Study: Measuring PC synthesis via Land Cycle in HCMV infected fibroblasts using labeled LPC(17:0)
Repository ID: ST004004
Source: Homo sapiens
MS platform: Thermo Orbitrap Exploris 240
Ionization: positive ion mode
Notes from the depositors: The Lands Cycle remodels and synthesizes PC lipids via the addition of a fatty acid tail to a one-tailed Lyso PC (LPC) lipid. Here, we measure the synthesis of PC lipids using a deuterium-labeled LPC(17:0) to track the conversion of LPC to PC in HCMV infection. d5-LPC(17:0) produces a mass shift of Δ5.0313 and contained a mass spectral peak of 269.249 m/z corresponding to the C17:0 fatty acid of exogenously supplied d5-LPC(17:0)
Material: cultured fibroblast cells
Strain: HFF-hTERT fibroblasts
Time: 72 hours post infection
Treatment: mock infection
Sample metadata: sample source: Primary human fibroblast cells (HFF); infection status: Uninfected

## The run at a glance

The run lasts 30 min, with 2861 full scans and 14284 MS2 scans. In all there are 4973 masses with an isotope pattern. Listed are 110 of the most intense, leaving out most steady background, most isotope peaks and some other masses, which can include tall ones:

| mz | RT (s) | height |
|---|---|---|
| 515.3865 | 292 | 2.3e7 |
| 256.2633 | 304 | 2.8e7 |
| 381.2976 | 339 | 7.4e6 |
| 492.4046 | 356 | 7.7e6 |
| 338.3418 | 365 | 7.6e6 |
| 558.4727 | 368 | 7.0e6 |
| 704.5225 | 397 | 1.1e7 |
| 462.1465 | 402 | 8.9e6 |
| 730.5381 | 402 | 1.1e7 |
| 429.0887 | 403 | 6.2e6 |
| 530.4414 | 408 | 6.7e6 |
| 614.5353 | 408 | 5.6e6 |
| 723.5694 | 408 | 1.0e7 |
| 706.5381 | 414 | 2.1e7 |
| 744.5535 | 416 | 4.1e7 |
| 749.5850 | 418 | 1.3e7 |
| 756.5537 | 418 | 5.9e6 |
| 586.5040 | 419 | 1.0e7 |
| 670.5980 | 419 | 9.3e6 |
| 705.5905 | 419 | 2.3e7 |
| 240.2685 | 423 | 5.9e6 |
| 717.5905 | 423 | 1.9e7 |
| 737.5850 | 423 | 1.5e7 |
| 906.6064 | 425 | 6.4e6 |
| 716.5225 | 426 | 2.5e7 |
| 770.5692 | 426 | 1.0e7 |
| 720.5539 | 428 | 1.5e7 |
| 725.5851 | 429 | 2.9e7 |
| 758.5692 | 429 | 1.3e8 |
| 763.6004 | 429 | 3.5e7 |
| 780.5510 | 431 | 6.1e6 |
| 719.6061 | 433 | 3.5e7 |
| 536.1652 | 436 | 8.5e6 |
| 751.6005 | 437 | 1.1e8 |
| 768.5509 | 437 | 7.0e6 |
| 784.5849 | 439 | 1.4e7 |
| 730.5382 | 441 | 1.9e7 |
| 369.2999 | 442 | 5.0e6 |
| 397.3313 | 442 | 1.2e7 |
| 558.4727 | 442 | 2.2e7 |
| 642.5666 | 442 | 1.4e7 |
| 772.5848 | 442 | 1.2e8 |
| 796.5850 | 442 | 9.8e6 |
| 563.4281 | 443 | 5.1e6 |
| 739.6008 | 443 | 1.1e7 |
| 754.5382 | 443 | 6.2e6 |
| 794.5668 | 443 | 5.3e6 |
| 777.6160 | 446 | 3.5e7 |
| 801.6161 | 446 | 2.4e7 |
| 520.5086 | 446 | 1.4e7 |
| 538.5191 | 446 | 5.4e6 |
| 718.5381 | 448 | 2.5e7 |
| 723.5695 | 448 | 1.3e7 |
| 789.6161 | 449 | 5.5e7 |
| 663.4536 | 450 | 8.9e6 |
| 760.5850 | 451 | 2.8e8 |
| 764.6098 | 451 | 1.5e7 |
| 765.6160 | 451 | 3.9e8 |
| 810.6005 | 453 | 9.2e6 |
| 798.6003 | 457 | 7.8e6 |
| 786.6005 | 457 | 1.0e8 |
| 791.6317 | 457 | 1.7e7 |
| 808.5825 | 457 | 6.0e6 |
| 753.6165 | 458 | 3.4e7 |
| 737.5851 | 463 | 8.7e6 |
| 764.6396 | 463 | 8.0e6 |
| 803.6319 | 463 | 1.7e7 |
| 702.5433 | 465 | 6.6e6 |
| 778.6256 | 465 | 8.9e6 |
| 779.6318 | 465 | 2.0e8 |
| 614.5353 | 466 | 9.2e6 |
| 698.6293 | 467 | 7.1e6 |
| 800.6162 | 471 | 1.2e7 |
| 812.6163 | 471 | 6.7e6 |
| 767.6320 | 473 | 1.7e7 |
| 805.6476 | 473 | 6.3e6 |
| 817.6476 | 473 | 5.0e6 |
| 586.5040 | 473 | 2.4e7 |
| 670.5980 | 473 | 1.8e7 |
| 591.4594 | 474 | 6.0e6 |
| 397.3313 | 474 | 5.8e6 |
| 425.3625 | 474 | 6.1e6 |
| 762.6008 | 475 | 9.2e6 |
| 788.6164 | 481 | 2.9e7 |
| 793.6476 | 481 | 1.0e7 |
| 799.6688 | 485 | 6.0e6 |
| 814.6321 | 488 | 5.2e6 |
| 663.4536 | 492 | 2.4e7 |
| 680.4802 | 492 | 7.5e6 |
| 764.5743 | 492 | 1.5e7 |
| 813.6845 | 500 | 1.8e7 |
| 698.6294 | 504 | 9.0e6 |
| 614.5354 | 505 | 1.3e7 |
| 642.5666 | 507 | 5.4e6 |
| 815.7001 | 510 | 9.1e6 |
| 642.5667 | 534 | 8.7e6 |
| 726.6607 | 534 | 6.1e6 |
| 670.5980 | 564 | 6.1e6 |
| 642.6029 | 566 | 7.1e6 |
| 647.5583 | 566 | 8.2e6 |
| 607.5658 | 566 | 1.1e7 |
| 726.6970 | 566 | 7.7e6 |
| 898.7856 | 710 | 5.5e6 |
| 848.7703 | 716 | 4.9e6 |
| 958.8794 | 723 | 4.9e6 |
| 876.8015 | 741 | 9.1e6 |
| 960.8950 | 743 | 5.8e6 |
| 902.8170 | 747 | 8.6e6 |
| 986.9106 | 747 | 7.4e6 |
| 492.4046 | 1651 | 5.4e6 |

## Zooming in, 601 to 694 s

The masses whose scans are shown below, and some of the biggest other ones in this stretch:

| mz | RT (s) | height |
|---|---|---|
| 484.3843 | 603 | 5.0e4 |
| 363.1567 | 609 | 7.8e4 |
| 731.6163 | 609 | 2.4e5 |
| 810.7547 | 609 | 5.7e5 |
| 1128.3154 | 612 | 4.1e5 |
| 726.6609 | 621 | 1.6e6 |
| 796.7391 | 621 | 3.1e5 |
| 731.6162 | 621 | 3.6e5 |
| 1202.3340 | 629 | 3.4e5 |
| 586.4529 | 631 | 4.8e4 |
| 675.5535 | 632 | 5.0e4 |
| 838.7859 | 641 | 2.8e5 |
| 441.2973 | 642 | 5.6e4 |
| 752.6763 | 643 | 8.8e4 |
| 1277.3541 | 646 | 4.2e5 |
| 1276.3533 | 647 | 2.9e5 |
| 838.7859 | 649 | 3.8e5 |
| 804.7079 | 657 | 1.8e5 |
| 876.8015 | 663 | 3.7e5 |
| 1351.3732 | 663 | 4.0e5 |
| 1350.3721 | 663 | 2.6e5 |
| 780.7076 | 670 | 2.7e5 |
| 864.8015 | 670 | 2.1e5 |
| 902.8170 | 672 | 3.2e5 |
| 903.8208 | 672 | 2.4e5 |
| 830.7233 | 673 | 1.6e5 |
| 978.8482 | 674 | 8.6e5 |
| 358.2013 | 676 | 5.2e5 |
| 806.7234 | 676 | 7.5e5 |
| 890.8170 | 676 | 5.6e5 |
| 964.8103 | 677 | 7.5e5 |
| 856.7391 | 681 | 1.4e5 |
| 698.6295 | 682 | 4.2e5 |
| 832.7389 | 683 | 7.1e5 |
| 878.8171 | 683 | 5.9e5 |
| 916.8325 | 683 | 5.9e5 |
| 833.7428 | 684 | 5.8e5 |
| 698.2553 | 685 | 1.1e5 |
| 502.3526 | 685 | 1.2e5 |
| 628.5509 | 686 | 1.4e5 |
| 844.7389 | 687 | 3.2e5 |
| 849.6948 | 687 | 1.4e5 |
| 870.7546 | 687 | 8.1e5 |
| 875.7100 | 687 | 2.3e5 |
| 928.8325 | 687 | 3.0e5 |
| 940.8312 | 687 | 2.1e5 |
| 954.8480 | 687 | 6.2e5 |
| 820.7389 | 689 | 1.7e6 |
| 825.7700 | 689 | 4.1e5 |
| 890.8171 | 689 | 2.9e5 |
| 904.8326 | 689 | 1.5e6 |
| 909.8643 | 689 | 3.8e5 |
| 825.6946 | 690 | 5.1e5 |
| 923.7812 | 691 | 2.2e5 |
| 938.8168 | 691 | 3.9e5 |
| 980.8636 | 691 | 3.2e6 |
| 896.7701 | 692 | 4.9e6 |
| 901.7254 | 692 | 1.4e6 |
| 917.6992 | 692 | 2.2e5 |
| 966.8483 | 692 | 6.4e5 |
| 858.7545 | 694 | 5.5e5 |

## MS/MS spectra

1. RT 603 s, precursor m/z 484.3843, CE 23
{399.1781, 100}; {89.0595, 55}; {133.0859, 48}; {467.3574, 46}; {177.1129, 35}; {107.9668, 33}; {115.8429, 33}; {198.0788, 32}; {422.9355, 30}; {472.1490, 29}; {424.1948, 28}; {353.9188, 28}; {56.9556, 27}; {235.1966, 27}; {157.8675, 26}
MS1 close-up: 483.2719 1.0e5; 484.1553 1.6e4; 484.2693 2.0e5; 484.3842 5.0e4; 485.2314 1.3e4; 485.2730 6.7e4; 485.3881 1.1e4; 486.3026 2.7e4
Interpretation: Ion formula probably C24H54NO8+. The call may need more than this one scan. The spectrum may be mixed.

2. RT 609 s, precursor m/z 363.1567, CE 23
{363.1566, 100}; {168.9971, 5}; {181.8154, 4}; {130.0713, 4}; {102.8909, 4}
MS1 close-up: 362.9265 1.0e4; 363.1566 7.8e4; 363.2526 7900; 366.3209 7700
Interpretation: Ion formula probably C21H24NaO4+. Another ion of the same compound would help confirm this.

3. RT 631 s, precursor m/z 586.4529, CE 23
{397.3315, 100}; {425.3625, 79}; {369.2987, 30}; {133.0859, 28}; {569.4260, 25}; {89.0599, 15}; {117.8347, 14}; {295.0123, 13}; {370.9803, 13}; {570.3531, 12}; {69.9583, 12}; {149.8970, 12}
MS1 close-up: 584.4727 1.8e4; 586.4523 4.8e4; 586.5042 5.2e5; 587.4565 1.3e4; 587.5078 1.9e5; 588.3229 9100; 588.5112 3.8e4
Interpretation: Ion formula probably C29H64NO10+. Some main peaks are unassigned, so the spectrum may be mixed. The spectrum may be mixed.

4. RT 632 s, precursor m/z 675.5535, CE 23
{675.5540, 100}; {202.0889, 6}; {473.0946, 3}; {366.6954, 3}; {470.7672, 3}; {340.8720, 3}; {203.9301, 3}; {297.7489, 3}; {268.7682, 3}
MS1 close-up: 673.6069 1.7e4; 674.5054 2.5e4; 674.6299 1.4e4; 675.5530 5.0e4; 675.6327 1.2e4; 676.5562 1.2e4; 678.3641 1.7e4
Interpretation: Composition C40H76NaO6+; not identified further. Another ion of the same compound would help confirm this.

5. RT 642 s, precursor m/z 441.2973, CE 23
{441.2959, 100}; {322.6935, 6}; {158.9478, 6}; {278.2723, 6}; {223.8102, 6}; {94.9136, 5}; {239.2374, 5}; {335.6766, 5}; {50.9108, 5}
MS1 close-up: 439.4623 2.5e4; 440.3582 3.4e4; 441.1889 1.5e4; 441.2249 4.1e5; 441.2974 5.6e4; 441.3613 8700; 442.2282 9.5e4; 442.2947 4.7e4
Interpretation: Ion formula probably C26H42NaO4+. Another ion of the same compound would help confirm this. The spectrum may be mixed.

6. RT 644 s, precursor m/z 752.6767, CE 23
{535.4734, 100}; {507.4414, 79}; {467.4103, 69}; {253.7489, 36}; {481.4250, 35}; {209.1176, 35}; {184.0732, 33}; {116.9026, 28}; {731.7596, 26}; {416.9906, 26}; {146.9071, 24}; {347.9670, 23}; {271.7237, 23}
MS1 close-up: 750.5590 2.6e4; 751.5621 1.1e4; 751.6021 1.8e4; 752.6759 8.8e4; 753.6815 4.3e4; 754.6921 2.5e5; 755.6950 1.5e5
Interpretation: Lipid: TG 43:1 (C46H86O6, [M+NH4]+). Sum composition; the individual chains are not resolved.
Assigned peaks: 535.4734 C34H63O4+; 507.4414 C32H59O4+; 481.4250 C30H57O4+; 467.4103 C29H55O4+; 209.1176 C12H17O3+

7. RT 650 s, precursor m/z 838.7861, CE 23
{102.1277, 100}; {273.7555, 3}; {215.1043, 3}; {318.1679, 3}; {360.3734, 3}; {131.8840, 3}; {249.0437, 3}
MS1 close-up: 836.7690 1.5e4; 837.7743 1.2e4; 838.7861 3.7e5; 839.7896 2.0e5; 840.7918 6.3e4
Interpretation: Composition C52H104NO6+; not identified further.

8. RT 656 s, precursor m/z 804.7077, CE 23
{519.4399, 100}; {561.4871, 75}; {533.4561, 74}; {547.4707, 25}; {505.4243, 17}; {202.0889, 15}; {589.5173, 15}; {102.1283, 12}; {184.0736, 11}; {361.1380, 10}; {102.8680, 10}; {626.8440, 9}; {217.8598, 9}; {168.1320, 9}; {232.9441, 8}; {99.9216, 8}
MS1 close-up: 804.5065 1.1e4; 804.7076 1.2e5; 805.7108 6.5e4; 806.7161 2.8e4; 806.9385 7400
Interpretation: Composition C50H94NO6+; not identified further.
Assigned peaks: 589.5173 C38H69O4+; 561.4871 C36H65O4+; 547.4707 C35H63O4+; 533.4561 C34H61O4+; 519.4399 C33H59O4+; 505.4243 C32H57O4+

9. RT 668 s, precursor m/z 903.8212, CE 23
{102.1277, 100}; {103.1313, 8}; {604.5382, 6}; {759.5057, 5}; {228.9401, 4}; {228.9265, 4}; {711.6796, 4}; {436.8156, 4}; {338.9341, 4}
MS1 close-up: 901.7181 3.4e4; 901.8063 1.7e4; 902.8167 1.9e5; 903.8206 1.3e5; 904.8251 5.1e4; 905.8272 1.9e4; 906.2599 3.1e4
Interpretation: Composition C57H108NO6+; not identified further. What was isolated is the M+1 isotope of that ion.

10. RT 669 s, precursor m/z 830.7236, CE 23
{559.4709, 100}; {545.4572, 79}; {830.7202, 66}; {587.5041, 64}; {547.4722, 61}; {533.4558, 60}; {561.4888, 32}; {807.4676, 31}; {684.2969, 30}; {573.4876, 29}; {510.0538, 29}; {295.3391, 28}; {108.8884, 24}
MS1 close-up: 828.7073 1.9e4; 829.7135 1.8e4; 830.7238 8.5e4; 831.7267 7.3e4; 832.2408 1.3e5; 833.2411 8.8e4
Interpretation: Level 3: TG 49:4 | C52H92O6 | [M+NH4]+. Only the total of carbons and double bonds is known.
Assigned peaks: 830.7202 precursor; 587.5041 C38H67O4+; 573.4876 C37H65O4+; 561.4888 C36H65O4+; 559.4709 C36H63O4+; 547.4722 C35H63O4+; 545.4572 C35H61O4+; 533.4558 C34H61O4+

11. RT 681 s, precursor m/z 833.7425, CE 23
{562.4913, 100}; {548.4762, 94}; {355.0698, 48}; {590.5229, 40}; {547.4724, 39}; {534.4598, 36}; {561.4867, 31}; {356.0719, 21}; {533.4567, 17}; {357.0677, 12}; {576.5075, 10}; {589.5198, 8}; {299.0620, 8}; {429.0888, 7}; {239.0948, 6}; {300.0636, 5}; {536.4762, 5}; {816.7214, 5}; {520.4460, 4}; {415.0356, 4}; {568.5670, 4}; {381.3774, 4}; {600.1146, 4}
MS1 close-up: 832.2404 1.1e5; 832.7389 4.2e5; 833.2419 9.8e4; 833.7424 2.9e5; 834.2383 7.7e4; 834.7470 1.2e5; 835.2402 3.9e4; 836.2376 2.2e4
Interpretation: Composition C52H98NO6+; not identified further. What was isolated is the M+1 isotope of that ion.

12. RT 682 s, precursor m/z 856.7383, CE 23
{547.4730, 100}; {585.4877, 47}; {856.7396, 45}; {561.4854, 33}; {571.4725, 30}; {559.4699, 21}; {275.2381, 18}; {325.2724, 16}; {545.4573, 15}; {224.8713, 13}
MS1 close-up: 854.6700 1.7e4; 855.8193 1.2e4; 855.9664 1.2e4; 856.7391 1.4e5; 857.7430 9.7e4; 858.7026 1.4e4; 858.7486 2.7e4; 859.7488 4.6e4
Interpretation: [M+NH4]+ of TG 51:5, C54H94O6 (rule-based lipid annotation).
Assigned peaks: 856.7396 precursor; 585.4877 C38H65O4+; 571.4725 C37H63O4+; 547.4730 C35H63O4+; 545.4573 C35H61O4+

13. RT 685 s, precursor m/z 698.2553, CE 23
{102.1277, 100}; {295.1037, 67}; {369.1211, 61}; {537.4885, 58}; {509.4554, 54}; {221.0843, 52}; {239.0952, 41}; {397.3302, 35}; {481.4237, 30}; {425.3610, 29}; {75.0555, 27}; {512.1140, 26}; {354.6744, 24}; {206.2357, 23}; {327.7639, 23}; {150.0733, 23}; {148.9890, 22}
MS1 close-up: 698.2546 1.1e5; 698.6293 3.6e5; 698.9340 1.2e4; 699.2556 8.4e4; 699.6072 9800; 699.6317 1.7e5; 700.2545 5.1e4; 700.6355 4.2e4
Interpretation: No confident formula. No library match. The spectrum may be mixed.

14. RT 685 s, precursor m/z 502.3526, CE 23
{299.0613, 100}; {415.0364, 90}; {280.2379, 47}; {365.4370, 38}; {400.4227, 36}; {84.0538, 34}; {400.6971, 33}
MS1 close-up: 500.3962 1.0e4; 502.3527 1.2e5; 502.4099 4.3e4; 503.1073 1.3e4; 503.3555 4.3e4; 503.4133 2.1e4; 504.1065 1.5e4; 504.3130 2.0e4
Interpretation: Likely siloxane background ion. This scan alone may not settle the call.

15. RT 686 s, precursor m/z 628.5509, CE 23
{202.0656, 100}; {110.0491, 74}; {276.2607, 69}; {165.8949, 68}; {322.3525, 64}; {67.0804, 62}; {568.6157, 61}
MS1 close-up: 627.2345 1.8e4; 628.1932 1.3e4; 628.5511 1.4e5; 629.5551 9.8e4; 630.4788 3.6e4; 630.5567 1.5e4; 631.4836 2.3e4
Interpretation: Ion formula probably C37H74NO6+. This scan alone may not settle the call. Some main peaks are unassigned, so the spectrum may be mixed.

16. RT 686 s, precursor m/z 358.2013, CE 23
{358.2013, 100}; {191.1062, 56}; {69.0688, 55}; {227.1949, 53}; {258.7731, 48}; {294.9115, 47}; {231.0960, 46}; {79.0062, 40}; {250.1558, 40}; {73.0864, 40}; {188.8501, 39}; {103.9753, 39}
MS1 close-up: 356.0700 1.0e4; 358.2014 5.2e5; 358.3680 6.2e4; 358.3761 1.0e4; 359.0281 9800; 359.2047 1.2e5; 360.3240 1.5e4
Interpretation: Ion formula probably C21H28NO4+.

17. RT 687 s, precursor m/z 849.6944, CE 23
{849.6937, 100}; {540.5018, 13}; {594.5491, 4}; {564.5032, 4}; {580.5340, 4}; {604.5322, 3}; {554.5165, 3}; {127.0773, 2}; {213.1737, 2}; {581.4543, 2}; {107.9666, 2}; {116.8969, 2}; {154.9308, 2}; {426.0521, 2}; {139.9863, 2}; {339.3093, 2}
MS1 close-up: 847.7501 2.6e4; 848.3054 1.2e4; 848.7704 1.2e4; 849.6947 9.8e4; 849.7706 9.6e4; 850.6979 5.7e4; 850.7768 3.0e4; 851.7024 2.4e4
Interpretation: Ion formula probably C53H94NaO6+. This scan alone may not settle the call.

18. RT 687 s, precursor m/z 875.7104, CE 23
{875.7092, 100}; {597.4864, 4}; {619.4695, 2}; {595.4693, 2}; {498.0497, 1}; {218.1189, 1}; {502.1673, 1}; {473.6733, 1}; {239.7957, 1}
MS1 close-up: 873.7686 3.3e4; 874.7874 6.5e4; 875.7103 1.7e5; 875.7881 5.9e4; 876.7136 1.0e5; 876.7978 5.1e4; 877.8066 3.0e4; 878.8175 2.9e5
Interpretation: Ion formula probably C55H96NaO6+.
Assigned peaks: 875.7092 precursor; 619.4695 C39H64NaO4+; 595.4693 C37H64NaO4+

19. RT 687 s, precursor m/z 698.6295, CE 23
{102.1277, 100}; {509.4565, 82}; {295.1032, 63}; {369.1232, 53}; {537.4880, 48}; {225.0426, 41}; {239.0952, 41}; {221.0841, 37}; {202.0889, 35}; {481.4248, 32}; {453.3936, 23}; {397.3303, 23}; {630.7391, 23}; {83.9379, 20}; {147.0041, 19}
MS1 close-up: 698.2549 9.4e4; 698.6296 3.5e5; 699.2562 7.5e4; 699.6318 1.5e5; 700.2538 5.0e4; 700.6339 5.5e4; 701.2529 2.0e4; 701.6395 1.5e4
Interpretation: Composition C42H84NO6+; not identified further.

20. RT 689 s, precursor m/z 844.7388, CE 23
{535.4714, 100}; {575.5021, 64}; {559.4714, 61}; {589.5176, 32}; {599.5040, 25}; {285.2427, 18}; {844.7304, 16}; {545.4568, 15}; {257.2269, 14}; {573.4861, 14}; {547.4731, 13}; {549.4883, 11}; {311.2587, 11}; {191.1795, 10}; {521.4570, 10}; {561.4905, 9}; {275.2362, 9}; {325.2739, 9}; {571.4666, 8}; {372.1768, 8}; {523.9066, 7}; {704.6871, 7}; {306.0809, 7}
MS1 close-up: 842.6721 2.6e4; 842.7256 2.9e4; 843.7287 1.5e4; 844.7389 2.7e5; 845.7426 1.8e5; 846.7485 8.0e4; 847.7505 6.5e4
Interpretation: Lipid: TG 50:4 (C53H94O6, [M+NH4]+).
Assigned peaks: 844.7304 precursor; 599.5040 C39H67O4+; 589.5176 C38H69O4+; 575.5021 C37H67O4+; 573.4861 C37H65O4+; 559.4714 C36H63O4+; 549.4883 C35H65O4+; 547.4731 C35H63O4+; 545.4568 C35H61O4+; 535.4714 C34H63O4+; 521.4570 C33H61O4+; 325.2739 C20H37O3+; 311.2587 C19H35O3+; 285.2427 C17H33O3+; 275.2362 C19H31O+; 257.2269 C19H29+; 191.1795 C14H23+

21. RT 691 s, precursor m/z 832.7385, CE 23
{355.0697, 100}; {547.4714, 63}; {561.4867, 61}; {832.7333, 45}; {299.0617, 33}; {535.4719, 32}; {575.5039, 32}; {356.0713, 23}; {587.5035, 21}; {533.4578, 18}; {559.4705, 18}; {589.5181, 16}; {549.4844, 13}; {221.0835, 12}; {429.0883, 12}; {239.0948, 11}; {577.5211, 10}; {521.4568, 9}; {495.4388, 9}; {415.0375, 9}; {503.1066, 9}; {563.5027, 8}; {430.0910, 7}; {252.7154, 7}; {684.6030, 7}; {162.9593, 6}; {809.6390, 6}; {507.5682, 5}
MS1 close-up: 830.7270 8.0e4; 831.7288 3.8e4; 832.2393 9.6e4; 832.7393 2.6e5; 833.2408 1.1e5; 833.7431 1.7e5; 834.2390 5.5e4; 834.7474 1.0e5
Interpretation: Ion formula probably C52H98NO6+.
Assigned peaks: 832.7333 precursor; 589.5181 C38H69O4+; 587.5035 C38H67O4+; 575.5039 C37H67O4+; 563.5027 C36H67O4+; 561.4867 C36H65O4+; 559.4705 C36H63O4+; 547.4714 C35H63O4+; 535.4719 C34H63O4+; 533.4578 C34H61O4+; 521.4568 C33H61O4+

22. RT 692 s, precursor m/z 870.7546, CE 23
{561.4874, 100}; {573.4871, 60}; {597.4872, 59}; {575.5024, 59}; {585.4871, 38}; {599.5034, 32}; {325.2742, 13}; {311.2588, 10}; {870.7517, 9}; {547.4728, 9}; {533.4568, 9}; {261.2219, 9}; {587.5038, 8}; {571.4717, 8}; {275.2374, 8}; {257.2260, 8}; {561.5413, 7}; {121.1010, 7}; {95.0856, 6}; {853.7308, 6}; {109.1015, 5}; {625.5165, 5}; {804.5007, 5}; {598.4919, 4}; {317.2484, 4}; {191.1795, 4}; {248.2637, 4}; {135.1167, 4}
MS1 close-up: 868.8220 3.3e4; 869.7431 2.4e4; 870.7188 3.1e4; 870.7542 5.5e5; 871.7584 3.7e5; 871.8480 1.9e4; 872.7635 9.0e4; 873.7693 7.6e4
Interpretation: triacylglycerol; TG 52:5; C55H96O6; [M+NH4]+.
Assigned peaks: 870.7517 precursor; 599.5034 C39H67O4+; 597.4872 C39H65O4+; 587.5038 C38H67O4+; 585.4871 C38H65O4+; 575.5024 C37H67O4+; 573.4871 C37H65O4+; 571.4717 C37H63O4+; 561.4874 C36H65O4+; 547.4728 C35H63O4+; 533.4568 C34H61O4+; 325.2742 C20H37O3+; 311.2588 C19H35O3+; 275.2374 C19H31O+; 261.2219 C18H29O+; 257.2260 C19H29+; 191.1795 C14H23+; 135.1167 C10H15+; 121.1010 C9H13+; 109.1015 C8H13+; 95.0856 C7H11+

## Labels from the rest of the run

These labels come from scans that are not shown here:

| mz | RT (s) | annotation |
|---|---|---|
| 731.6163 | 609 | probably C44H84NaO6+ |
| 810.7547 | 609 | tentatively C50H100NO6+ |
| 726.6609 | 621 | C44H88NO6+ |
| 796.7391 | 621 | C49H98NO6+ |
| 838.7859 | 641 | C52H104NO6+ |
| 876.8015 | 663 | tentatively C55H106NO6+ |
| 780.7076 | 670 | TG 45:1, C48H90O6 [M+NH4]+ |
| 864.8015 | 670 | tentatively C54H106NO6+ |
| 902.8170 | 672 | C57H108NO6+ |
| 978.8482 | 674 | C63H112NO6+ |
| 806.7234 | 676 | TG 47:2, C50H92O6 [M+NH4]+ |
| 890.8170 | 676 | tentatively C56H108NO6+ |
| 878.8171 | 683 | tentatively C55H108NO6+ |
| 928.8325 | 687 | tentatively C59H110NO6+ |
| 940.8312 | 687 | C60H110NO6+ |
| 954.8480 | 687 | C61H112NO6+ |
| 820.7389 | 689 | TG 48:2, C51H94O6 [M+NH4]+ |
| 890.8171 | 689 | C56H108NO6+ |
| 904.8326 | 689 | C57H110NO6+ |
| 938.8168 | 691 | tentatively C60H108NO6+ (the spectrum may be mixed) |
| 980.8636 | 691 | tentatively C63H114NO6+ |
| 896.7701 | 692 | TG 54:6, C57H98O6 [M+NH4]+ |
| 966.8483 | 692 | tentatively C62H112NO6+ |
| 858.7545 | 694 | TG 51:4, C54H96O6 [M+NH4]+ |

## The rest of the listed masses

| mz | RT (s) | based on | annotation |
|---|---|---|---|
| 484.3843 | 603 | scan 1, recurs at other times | tentatively C24H54NO8+ (the spectrum may be mixed) (perhaps background, or a peak's tail) |
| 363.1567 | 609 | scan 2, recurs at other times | tentatively C21H24NaO4+ (perhaps background, or a peak's tail) |
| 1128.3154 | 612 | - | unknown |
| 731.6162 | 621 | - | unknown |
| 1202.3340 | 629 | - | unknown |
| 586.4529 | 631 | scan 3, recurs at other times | tentatively C29H64NO10+ (the spectrum may be mixed) (perhaps background, or a peak's tail) |
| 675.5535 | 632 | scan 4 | probably C40H76NaO6+ |
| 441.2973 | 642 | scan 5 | tentatively C26H42NaO4+ (the spectrum may be mixed) |
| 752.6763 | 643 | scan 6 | TG 43:1, C46H86O6 [M+NH4]+ |
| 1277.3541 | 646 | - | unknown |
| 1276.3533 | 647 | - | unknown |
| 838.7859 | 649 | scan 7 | C52H104NO6+ |
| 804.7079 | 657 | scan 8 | C50H94NO6+ |
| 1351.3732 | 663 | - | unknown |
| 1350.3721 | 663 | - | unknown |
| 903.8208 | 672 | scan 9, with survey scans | probably an isotope peak of 902.8170 |
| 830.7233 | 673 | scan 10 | TG 49:4, C52H92O6 [M+NH4]+ |
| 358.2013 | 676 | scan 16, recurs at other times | tentatively C21H28NO4+ (perhaps background, or a peak's tail) |
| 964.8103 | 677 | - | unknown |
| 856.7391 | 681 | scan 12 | TG 51:5, C54H94O6 [M+NH4]+ |
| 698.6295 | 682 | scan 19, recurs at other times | probably C42H84NO6+ (perhaps background, or a peak's tail) |
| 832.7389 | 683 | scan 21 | tentatively C52H98NO6+ |
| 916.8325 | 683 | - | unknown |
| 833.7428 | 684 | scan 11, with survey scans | probably an isotope peak of 832.7389 |
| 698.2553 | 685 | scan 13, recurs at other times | unknown (perhaps background, or a peak's tail) |
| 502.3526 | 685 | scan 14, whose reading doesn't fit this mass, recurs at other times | unknown (perhaps background, or a peak's tail) |
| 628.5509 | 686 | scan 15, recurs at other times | tentatively C37H74NO6+ (the spectrum may be mixed) (perhaps background, or a peak's tail) |
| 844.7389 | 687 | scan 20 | TG 50:4, C53H94O6 [M+NH4]+ |
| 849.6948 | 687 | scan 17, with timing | probably [M+Na]+ of the molecule that gives 844.7389 (TG 50:4) |
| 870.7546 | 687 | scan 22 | TG 52:5, C55H96O6 [M+NH4]+ |
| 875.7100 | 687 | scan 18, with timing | probably [M+Na]+ of the molecule that gives 870.7546 (TG 52:5) |
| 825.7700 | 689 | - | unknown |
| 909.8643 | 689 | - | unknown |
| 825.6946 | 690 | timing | probably [M+Na]+ of the molecule that gives 820.7389 (TG 48:2) |
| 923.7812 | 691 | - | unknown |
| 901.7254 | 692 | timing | probably [M+Na]+ of the molecule that gives 896.7701 (TG 54:6) |
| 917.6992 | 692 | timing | probably [M+K]+ of the molecule that gives 896.7701 (TG 54:6) |

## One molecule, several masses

- At 687 s, 2 masses probably come from one molecule, TG 50:4 (C53H94O6): 844.7389 [M+NH4]+ and 849.6948 [M+Na]+.
- At 687 s, 2 masses probably come from one molecule, TG 52:5 (C55H96O6): 870.7546 [M+NH4]+ and 875.7100 [M+Na]+.
- At 689 s, 2 masses probably come from one molecule, TG 48:2 (C51H94O6): 820.7389 [M+NH4]+ and 825.6946 [M+Na]+.
- At 692 s, 3 masses probably come from one molecule, TG 54:6 (C57H98O6): 896.7701 [M+NH4]+, 901.7254 [M+Na]+ and 917.6992 [M+K]+.